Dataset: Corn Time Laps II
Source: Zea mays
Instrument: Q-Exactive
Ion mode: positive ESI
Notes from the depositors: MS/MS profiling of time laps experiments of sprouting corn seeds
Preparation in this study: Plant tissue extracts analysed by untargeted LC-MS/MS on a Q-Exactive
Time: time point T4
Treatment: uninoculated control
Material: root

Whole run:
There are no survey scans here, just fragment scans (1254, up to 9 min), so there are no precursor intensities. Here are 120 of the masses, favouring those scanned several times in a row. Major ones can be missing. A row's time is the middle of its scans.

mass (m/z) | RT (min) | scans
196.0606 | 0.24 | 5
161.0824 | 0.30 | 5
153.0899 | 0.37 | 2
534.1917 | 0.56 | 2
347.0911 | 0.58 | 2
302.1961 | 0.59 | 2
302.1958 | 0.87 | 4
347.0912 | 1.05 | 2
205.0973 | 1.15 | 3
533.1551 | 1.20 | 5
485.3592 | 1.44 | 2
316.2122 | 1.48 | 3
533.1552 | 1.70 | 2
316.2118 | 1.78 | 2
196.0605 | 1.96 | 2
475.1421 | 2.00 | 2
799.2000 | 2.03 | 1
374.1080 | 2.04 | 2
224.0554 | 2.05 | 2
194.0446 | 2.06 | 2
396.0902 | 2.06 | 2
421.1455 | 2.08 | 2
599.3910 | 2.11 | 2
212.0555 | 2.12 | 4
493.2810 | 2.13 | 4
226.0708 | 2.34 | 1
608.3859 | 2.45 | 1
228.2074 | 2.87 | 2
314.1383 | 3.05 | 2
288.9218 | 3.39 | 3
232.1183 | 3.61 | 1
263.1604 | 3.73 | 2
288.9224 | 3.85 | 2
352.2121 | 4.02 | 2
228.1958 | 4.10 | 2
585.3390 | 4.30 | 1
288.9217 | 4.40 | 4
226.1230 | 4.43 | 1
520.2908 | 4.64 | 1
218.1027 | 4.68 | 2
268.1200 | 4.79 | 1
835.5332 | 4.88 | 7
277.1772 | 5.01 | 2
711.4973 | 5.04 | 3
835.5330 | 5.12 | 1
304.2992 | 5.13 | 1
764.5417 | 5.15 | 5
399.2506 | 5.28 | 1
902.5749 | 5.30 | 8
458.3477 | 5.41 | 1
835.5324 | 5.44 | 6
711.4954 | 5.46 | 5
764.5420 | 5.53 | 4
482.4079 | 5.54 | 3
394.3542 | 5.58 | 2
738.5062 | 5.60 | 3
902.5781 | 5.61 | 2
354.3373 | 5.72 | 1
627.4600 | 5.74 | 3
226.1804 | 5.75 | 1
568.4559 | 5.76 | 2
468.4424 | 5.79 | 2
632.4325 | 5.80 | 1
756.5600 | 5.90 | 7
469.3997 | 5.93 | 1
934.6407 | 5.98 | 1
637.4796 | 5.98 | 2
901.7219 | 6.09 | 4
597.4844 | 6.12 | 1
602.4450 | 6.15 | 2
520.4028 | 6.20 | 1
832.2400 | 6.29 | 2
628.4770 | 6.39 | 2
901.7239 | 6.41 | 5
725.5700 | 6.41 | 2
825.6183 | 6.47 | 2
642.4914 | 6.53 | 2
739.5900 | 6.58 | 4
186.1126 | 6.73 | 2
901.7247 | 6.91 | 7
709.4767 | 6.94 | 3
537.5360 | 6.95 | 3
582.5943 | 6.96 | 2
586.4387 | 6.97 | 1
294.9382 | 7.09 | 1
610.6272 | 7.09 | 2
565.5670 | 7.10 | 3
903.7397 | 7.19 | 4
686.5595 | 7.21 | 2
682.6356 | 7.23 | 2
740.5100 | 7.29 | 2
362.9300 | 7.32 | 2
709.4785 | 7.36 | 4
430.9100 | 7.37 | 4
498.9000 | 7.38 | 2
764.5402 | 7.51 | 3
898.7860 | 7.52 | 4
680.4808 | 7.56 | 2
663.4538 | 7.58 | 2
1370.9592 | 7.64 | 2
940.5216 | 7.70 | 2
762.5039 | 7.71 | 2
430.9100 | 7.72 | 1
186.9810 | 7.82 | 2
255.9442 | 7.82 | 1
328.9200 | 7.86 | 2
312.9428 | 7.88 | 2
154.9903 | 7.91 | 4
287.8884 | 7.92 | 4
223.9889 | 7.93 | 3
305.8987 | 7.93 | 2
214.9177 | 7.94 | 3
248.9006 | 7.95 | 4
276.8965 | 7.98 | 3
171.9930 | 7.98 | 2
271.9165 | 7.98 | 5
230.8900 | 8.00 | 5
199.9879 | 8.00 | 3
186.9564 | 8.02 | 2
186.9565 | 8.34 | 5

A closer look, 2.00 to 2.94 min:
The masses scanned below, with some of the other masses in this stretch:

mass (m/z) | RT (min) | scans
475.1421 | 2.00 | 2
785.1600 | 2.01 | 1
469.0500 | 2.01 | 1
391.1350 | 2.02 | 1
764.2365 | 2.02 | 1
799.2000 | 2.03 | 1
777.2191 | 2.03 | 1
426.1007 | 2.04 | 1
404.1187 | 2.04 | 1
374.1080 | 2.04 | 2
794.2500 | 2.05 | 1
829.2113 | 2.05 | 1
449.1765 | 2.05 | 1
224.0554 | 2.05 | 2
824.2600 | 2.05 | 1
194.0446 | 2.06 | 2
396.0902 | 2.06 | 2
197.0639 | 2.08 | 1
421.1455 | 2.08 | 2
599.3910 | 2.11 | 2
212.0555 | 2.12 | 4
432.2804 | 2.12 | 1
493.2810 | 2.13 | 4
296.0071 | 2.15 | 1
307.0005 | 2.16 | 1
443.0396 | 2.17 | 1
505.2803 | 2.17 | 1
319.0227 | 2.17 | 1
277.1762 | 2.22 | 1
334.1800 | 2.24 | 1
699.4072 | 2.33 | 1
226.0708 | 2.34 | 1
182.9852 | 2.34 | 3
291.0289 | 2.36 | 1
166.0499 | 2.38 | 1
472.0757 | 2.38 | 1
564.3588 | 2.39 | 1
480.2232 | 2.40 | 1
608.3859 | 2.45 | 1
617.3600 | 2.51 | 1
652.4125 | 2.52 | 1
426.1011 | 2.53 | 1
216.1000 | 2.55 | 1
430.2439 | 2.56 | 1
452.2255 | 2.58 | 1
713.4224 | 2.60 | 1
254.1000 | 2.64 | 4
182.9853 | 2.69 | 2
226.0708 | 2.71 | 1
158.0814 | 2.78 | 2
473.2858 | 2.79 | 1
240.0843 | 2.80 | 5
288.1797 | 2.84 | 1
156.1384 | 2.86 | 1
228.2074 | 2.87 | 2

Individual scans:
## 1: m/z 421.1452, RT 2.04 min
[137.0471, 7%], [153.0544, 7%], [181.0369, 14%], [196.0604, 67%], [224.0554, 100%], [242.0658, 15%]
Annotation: [M+NH4]+ of C16H21NO11; probably COc1ccc2c(c1OC)OC(OC1OC(CO)C(O)C(O)C1O)C(=O)N2O or a near isomer. Class: Organooxygen compounds.
Annotated peaks:
- 242.0658 C10H12NO6+ (C6H13NO5 lost)
- 224.0554 C10H10NO5+ (C6H15NO6 lost)
- 196.0604 C9H10NO4+
- 181.0369 C8H7NO4+•
- 153.0544 C8H9O3+

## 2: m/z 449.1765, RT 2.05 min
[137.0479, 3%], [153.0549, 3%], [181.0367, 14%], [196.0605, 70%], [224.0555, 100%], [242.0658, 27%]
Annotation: Ion C18H29N2O11+, likely [M+NH4]+ of C18H25NO11; structure open.
Annotated peaks:
- 242.0658 C10H12NO6+
- 224.0555 C10H10NO5+
- 196.0605 C9H10NO4+
- 181.0367 C8H7NO4+•

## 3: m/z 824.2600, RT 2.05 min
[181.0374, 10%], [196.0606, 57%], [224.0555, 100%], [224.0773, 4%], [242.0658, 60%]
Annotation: Appears at about the same time as scan 1, and the two masses fit one molecule, C16H21NO11, as [M+NH4]+ there and [2M+NH4]+ here. So this ion is probably C32H46N3O22+.
Annotated peaks:
- 242.0658 C10H12NO6+
- 224.0555 C10H10NO5+
- 196.0606 C9H10NO4+

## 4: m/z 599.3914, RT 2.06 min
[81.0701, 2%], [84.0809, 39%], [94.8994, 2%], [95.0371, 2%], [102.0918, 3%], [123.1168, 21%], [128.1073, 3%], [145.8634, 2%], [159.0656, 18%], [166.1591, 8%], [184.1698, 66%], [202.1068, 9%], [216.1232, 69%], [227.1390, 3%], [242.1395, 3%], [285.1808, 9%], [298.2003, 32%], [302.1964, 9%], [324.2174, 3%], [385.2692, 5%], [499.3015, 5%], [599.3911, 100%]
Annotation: Ion formula probably C31H55N2O9+.
Annotated peaks:
- 599.3911 C31H55N2O9+ precursor
- 499.3015 C25H43N2O8+ (C6H12O lost)
- 385.2692 C20H37N2O5+
- 302.1964 C15H28NO5+
- 298.2003 C16H28NO4+
- 285.1808 C14H25N2O4+
- 242.1395 C12H20NO4+
- 216.1232 C10H18NO4+
- 202.1068 C9H16NO4+
- 184.1698 C11H22NO+
- 166.1591 C11H20N+
- 159.0656 C7H11O4+
- 128.1073 C7H14NO+
- 123.1168 C9H15+
- 102.0918 C5H12NO+
- 84.0809 C5H10N+

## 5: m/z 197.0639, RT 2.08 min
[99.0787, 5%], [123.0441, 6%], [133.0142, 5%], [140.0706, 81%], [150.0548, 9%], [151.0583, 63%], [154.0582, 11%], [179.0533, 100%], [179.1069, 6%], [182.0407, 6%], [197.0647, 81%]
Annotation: Ion formula C9H10NO4+; adduct and structure open. What was isolated is the M+1 isotope of that ion.

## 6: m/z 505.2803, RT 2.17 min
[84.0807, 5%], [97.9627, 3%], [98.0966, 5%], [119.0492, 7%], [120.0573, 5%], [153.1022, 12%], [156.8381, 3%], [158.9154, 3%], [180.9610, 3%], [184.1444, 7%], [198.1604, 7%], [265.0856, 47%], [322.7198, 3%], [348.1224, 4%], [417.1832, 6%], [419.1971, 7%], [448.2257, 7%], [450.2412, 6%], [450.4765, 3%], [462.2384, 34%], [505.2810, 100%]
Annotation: Ion formula probably C29H37N4O4+.
Annotated peaks:
- 505.2810 C29H37N4O4+ precursor
- 462.2384 C27H32N3O4+ (C2H5N lost)
- 419.1971 C25H27N2O4+ (C4H10N2 lost)
- 417.1832 C25H25N2O4+ (C4H12N2 lost)
- 348.1224 C21H18NO4+ (C8H19N3 lost)
- 265.0856 C17H13O3+
- 198.1604 C10H20N3O+
- 184.1444 C9H18N3O+
- 153.1022 C8H13N2O+
- 119.0492 C8H7O+
- 98.0966 C6H12N+
- 84.0807 C5H10N+

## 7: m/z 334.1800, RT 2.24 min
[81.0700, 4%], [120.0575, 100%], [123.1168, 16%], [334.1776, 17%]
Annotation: Ion C16H29ClNO4+, likely [M+H]+ of C16H28ClNO4; structure open.
Candidates for C16H28ClNO4 [M+H]+, with the chance of each:
- CC1(C)CC(OC(=O)CCCC(=O)O)CC(C)(C)N1CCCl (in silico): 14%
- none of these: 86%
Annotated peaks:
- 334.1776 C16H29ClNO4+ precursor
- 123.1168 C9H15+
- 120.0575 C5H11ClN+

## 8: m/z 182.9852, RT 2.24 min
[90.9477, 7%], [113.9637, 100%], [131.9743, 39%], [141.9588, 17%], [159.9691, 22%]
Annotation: Likely inorganic or metal-containing ion.

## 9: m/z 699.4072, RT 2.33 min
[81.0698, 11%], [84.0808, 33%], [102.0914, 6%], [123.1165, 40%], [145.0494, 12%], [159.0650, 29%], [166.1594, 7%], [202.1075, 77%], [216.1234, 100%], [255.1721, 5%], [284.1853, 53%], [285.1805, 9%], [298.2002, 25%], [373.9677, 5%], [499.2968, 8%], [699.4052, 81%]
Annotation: Ion formula probably C36H55N6O8+. Another ion of the same compound would help confirm this.
Annotated peaks:
- 699.4052 C36H55N6O8+ precursor
- 285.1805 C14H25N2O4+
- 284.1853 C15H26NO4+
- 216.1234 C10H18NO4+
- 202.1075 C9H16NO4+
- 166.1594 C11H20N+
- 159.0650 C7H11O4+
- 145.0494 C6H9O4+
- 123.1165 C9H15+
- 102.0914 C5H12NO+
- 84.0808 C5H10N+
- 81.0698 C6H9+

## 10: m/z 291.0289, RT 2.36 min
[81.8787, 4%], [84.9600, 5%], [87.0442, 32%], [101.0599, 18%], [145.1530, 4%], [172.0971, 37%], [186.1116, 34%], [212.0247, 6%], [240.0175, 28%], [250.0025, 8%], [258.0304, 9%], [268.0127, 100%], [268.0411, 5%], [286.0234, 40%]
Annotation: By mass alone: 101.0599 C5H9O2+, 87.0442 C4H7O2+.

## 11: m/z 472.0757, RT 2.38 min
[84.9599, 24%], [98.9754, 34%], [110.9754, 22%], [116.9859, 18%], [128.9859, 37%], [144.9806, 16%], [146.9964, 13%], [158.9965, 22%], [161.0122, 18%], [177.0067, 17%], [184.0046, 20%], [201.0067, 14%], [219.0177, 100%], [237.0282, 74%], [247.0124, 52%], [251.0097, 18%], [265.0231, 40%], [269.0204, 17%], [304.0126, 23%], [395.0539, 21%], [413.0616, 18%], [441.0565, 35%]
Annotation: Likely metal adduct ion.

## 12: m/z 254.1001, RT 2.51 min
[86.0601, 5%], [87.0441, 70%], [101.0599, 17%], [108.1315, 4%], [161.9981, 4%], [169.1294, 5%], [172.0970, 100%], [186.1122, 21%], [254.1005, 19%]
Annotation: Tentatively 2-[acetyl(2-acetyloxyethyl)amino]ethyl acetate, CC(=O)OCCN(CCOC(C)=O)C(C)=O (C10H17NO5, [M+Na]+). Class: Carboxylic acids and derivatives.
Candidates for C10H17NO5 [M+Na]+, with the chance of each:
- 2-[acetyl(2-acetyloxyethyl)amino]ethyl acetate, CC(=O)OCCN(CCOC(C)=O)C(C)=O: 65%
- none of these: 35%
Annotated peaks:
- 254.1005 C10H17NNaO5+ precursor
- 186.1122 C9H16NO3+ (CHNaO2 lost)
- 172.0970 C8H14NO3+ (C2H3NaO2 lost)
- 101.0599 C5H9O2+ (C5H8NNaO3 lost)
- 87.0441 C4H7O2+ (C6H10NNaO3 lost)
- 86.0601 C4H8NO+ (C6H9NaO4 lost)

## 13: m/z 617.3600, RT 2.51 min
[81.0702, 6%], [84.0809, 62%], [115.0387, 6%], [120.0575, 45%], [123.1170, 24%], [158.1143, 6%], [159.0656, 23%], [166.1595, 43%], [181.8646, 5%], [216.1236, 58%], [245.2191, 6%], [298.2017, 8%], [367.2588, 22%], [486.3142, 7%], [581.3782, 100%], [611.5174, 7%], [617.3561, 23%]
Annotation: By mass alone: 166.1595 C11H20N+, 123.1170 C9H15+, 115.0387 C5H7O3+, 84.0809 C5H10N+, 81.0702 C6H9+.

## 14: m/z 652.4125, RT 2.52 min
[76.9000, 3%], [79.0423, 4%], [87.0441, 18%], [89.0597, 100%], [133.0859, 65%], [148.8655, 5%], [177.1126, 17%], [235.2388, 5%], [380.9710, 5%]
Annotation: [M+NH4]+ of C28H58O15, probably HO-PEG14-OH, OCCOCCOCCOCCOCCOCCOCCOCCOCCOCCOCCOCCOCCOCCO. Class: Organooxygen compounds.
Candidates for C28H58O15 [M+NH4]+, with the chance of each:
- HO-PEG14-OH, OCCOCCOCCOCCOCCOCCOCCOCCOCCOCCOCCOCCOCCOCCO: 85%
- none of these: 15%
Annotated peaks:
- 177.1126 C8H17O4+ (*CCOCCOCCOCCO)
- 133.0859 C6H13O3+ (*CCOCCOCCO)
- 89.0597 C4H9O2+ (*CCOCCO)
- 87.0441 C4H7O2+

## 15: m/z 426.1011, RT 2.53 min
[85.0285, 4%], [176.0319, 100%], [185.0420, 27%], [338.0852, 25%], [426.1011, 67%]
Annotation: Ion C16H21NNaO11+, likely [M+Na]+ of C16H21NO11; structure open.
Annotated peaks:
- 426.1011 C16H21NNaO11+ precursor
- 338.0852 C13H17NNaO8+ (C3H4O3 lost)
- 185.0420 C6H10NaO5+
- 176.0319 C7H7NNaO3+

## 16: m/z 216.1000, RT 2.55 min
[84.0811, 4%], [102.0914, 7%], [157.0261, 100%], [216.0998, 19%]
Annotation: Ion formula probably C11H15NNaO2+.
Annotated peaks:
- 216.0998 C11H15NNaO2+ precursor
- 157.0261 C8H6NaO2+ (C3H9N lost)
- 102.0914 C5H12NO+ (C6H3NaO lost)

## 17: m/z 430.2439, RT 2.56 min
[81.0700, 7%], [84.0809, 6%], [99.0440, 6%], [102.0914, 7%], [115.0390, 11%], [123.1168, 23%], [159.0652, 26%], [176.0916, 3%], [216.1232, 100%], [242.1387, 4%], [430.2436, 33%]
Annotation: [M+H]+ of C21H35NO8, probably COC(=O)CCC(=O)OCCN1C(C)(C)CC(OC(=O)CCC(=O)OC)CC1(C)C.
Candidates for C21H35NO8 [M+H]+, with the chance of each:
- COC(=O)CCC(=O)OCCN1C(C)(C)CC(OC(=O)CCC(=O)OC)CC1(C)C: 78%
- none of these: 22%
Annotated peaks:
- 430.2436 C21H36NO8+ precursor
- 242.1387 C12H20NO4+ (C9H16O4 lost)
- 216.1232 C10H18NO4+
- 159.0652 C7H11O4+ (*CCOC(=O)CCC(=O)OC)
- 123.1168 C9H15+
- 115.0390 C5H7O3+ (*C(=O)CCC(=O)OC)
- 102.0914 C5H12NO+
- 99.0440 C5H7O2+
- 84.0809 C5H10N+ tetrahydropyridinium (piperidine type)
- 81.0700 C6H9+

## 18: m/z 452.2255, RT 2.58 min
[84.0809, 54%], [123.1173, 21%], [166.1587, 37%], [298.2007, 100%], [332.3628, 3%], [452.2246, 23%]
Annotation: Elutes with scan 17, and together they fit one molecule, C21H35NO8, as [M+H]+ there and [M+Na]+ here. Tentatively COC(=O)CCC(=O)OCCN1C(C)(C)CC(OC(=O)CCC(=O)OC)CC1(C)C (C21H35NO8, [M+Na]+).
Candidates for C21H35NO8 [M+Na]+, with the chance of each:
- COC(=O)CCC(=O)OCCN1C(C)(C)CC(OC(=O)CCC(=O)OC)CC1(C)C: 51%
- none of these: 49%
Annotated peaks:
- 452.2246 C21H35NNaO8+ precursor
- 298.2007 C16H28NO4+ (C5H7NaO4 lost)
- 166.1587 C11H20N+
- 123.1173 C9H15+
- 84.0809 C5H10N+

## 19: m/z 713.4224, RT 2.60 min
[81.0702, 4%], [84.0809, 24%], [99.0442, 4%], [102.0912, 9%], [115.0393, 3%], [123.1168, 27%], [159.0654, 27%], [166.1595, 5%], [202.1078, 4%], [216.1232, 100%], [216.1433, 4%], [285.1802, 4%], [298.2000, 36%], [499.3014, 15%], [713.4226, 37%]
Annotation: Ion formula probably C36H61N2O12+.
Annotated peaks:
- 713.4226 C36H61N2O12+ precursor
- 499.3014 C25H43N2O8+
- 298.2000 C16H28NO4+
- 285.1802 C14H25N2O4+
- 216.1232 C10H18NO4+
- 202.1078 C9H16NO4+
- 166.1595 C11H20N+
- 159.0654 C7H11O4+
- 123.1168 C9H15+
- 102.0912 C5H12NO+
- 99.0442 C5H7O2+
- 84.0809 C5H10N+
- 81.0702 C6H9+

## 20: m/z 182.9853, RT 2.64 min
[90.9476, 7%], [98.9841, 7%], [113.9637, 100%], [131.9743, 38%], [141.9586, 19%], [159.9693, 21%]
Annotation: Likely inorganic or metal-containing ion.

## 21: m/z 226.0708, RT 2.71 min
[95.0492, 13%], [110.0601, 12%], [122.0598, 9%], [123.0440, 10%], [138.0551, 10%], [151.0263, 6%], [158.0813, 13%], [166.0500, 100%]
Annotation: Tentatively HDMBOA, COc1ccc2c(c1)OC(O)C(=O)N2OC (C10H11NO5, [M+H]+).
Candidates for C10H11NO5 [M+H]+, with the chance of each:
- HDMBOA, COc1ccc2c(c1)OC(O)C(=O)N2OC: 64%
- COC(=O)C(=O)Nc1cc(OC)ccc1O (in silico): 3%
- none of these: 33%
Annotated peaks:
- 166.0500 C8H8NO3+ (C2H4O2 lost)
- 138.0551 C7H8NO2+ (C3H4O3 lost)
- 123.0440 C7H7O2+ (C3H5NO3 lost)
- 122.0598 C7H8NO+ (C3H4O4 lost)
- 110.0601 C6H8NO+ (C4H4O4 lost)
- 95.0492 C6H7O+ (C4H5NO4 lost)

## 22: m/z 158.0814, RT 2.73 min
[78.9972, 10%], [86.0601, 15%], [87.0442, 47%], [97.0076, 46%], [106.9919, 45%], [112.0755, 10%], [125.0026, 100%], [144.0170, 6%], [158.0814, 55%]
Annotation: Ion formula probably C7H12NO3+. Some main peaks are unassigned, so the spectrum may be mixed.

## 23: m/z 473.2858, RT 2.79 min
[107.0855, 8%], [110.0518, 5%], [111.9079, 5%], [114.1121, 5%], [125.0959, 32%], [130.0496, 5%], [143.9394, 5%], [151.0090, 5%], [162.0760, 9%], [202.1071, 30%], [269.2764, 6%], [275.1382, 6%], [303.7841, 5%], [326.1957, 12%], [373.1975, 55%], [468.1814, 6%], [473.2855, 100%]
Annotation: Tentative formulas, best first: C23H41N2O8+, score 0.33. By mass alone: 130.0496 C5H8NO3+, 107.0855 C8H11+.

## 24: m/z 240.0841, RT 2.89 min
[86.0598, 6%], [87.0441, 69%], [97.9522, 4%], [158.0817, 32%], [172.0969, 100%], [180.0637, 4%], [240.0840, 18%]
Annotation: Ion formula probably C9H15NNaO5+. Another ion of the same compound would help confirm this.
Annotated peaks:
- 240.0840 C9H15NNaO5+ precursor
- 172.0969 C8H14NO3+ (CHNaO2 lost)
- 158.0817 C7H12NO3+ (C2H3NaO2 lost)
- 87.0441 C4H7O2+ (C5H8NNaO3 lost)
- 86.0598 C4H8NO+ (C5H7NaO4 lost)

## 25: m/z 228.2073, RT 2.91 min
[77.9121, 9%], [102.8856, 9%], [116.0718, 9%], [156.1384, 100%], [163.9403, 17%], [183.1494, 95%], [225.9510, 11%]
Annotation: Ion formula probably C12H26N3O+.
Annotated peaks:
- 183.1494 C10H19N2O+ (C2H7N lost)
- 156.1384 C9H18NO+ (C3H8N2 lost)

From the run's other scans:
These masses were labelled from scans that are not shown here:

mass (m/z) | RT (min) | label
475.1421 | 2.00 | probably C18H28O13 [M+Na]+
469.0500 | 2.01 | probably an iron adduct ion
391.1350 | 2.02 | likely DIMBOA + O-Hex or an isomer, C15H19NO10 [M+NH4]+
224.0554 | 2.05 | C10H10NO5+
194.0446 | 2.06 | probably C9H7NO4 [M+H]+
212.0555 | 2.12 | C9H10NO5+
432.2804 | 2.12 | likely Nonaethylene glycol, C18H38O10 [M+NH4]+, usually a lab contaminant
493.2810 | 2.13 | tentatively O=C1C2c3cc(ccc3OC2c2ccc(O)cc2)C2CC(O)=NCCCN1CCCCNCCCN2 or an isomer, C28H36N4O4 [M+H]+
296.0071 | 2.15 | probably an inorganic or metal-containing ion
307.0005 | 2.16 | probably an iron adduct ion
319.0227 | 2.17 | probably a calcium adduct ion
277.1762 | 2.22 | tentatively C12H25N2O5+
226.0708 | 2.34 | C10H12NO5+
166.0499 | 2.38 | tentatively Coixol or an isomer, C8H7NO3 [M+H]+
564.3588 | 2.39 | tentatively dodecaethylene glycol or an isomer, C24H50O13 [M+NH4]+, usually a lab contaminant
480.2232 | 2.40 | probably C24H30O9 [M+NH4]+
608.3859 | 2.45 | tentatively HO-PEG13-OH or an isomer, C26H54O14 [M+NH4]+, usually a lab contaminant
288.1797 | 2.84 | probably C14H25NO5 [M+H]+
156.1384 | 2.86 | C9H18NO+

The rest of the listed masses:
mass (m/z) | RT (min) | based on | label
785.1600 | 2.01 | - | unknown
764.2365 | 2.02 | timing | probably [2M+NH4]+ of the molecule that gives 391.1350 (likely DIMBOA + O-Hex or an isomer)
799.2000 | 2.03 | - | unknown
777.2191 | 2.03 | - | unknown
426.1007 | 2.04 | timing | probably [M+Na]+ of the molecule that gives 421.1455 (C16H21NO11)
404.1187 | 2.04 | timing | probably [M+H]+ of the molecule that gives 421.1455 (C16H21NO11)
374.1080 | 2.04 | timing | probably [M+H]+ of the molecule that gives 391.1350 (likely DIMBOA + O-Hex or an isomer)
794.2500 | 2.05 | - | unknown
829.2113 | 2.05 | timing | probably [2M+Na]+ of the molecule that gives 421.1455 (C16H21NO11)
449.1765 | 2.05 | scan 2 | probably C18H25NO11 [M+NH4]+
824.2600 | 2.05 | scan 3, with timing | probably [2M+NH4]+ of the molecule that gives 421.1455 (C16H21NO11)
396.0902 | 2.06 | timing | probably [M+Na]+ of the molecule that gives 391.1350 (likely DIMBOA + O-Hex or an isomer)
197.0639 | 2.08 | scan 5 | perhaps an isotope peak of C9H10NO4+
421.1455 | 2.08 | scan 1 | likely COc1ccc2c(c1OC)OC(OC1OC(CO)C(O)C(O)C1O)C(=O)N2O or an isomer, C16H21NO11 [M+NH4]+
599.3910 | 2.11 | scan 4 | tentatively C31H55N2O9+
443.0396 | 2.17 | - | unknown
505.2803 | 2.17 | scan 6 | tentatively C29H37N4O4+
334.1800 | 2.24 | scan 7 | probably C16H28ClNO4 [M+H]+
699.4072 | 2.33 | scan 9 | tentatively C36H55N6O8+
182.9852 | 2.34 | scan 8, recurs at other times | probably an inorganic or metal-containing ion (perhaps background, or a peak's tail)
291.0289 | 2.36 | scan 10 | unknown
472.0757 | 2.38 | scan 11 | probably a metal adduct ion
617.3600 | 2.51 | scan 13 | unknown
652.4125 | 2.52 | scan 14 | likely HO-PEG14-OH, C28H58O15 [M+NH4]+, usually a lab contaminant
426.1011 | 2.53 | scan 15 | probably C16H21NO11 [M+Na]+
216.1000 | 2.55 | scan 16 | tentatively C11H15NNaO2+
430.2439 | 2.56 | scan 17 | likely COC(=O)CCC(=O)OCCN1C(C)(C)CC(OC(=O)CCC(=O)OC)CC1(C)C, C21H35NO8 [M+H]+, usually a lab contaminant
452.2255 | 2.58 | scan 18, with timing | probably [M+Na]+ of the molecule that gives 430.2439 (C21H35NO8), usually a lab contaminant
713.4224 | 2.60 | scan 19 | tentatively C36H61N2O12+
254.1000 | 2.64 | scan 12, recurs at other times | tentatively 2-[acetyl(2-acetyloxyethyl)amino]ethyl acetate, C10H17NO5 [M+Na]+, usually a lab contaminant (perhaps background, or a peak's tail)
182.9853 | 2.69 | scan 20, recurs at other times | probably an inorganic or metal-containing ion (perhaps background, or a peak's tail)
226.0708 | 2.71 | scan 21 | tentatively HDMBOA, C10H11NO5 [M+H]+
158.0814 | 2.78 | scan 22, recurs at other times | tentatively C7H12NO3+ (the spectrum may be mixed) (perhaps background, or a peak's tail)
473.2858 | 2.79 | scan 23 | unknown
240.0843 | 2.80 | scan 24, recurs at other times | tentatively C9H15NNaO5+ (perhaps background, or a peak's tail)
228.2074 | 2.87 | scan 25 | tentatively C12H26N3O+

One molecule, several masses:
- At 2.02 min, 4 masses probably come from one molecule, likely DIMBOA + O-Hex or an isomer (C15H19NO10): 391.1350 [M+NH4]+, 374.1080 [M+H]+, 396.0902 [M+Na]+ and 764.2365 [2M+NH4]+.
- At 2.08 min, 5 masses probably come from one molecule, likely COc1ccc2c(c1OC)OC(OC1OC(CO)C(O)C(O)C1O)C(=O)N2O or an isomer (C16H21NO11): 421.1455 [M+NH4]+, 404.1187 [M+H]+, 426.1007 [M+Na]+, 829.2113 [2M+Na]+ and 824.2600 [2M+NH4]+.
- At 2.56 min, 2 masses probably come from one molecule, likely COC(=O)CCC(=O)OCCN1C(C)(C)CC(OC(=O)CCC(=O)OC)CC1(C)C (C21H35NO8), usually a lab contaminant: 430.2439 [M+H]+ and 452.2255 [M+Na]+.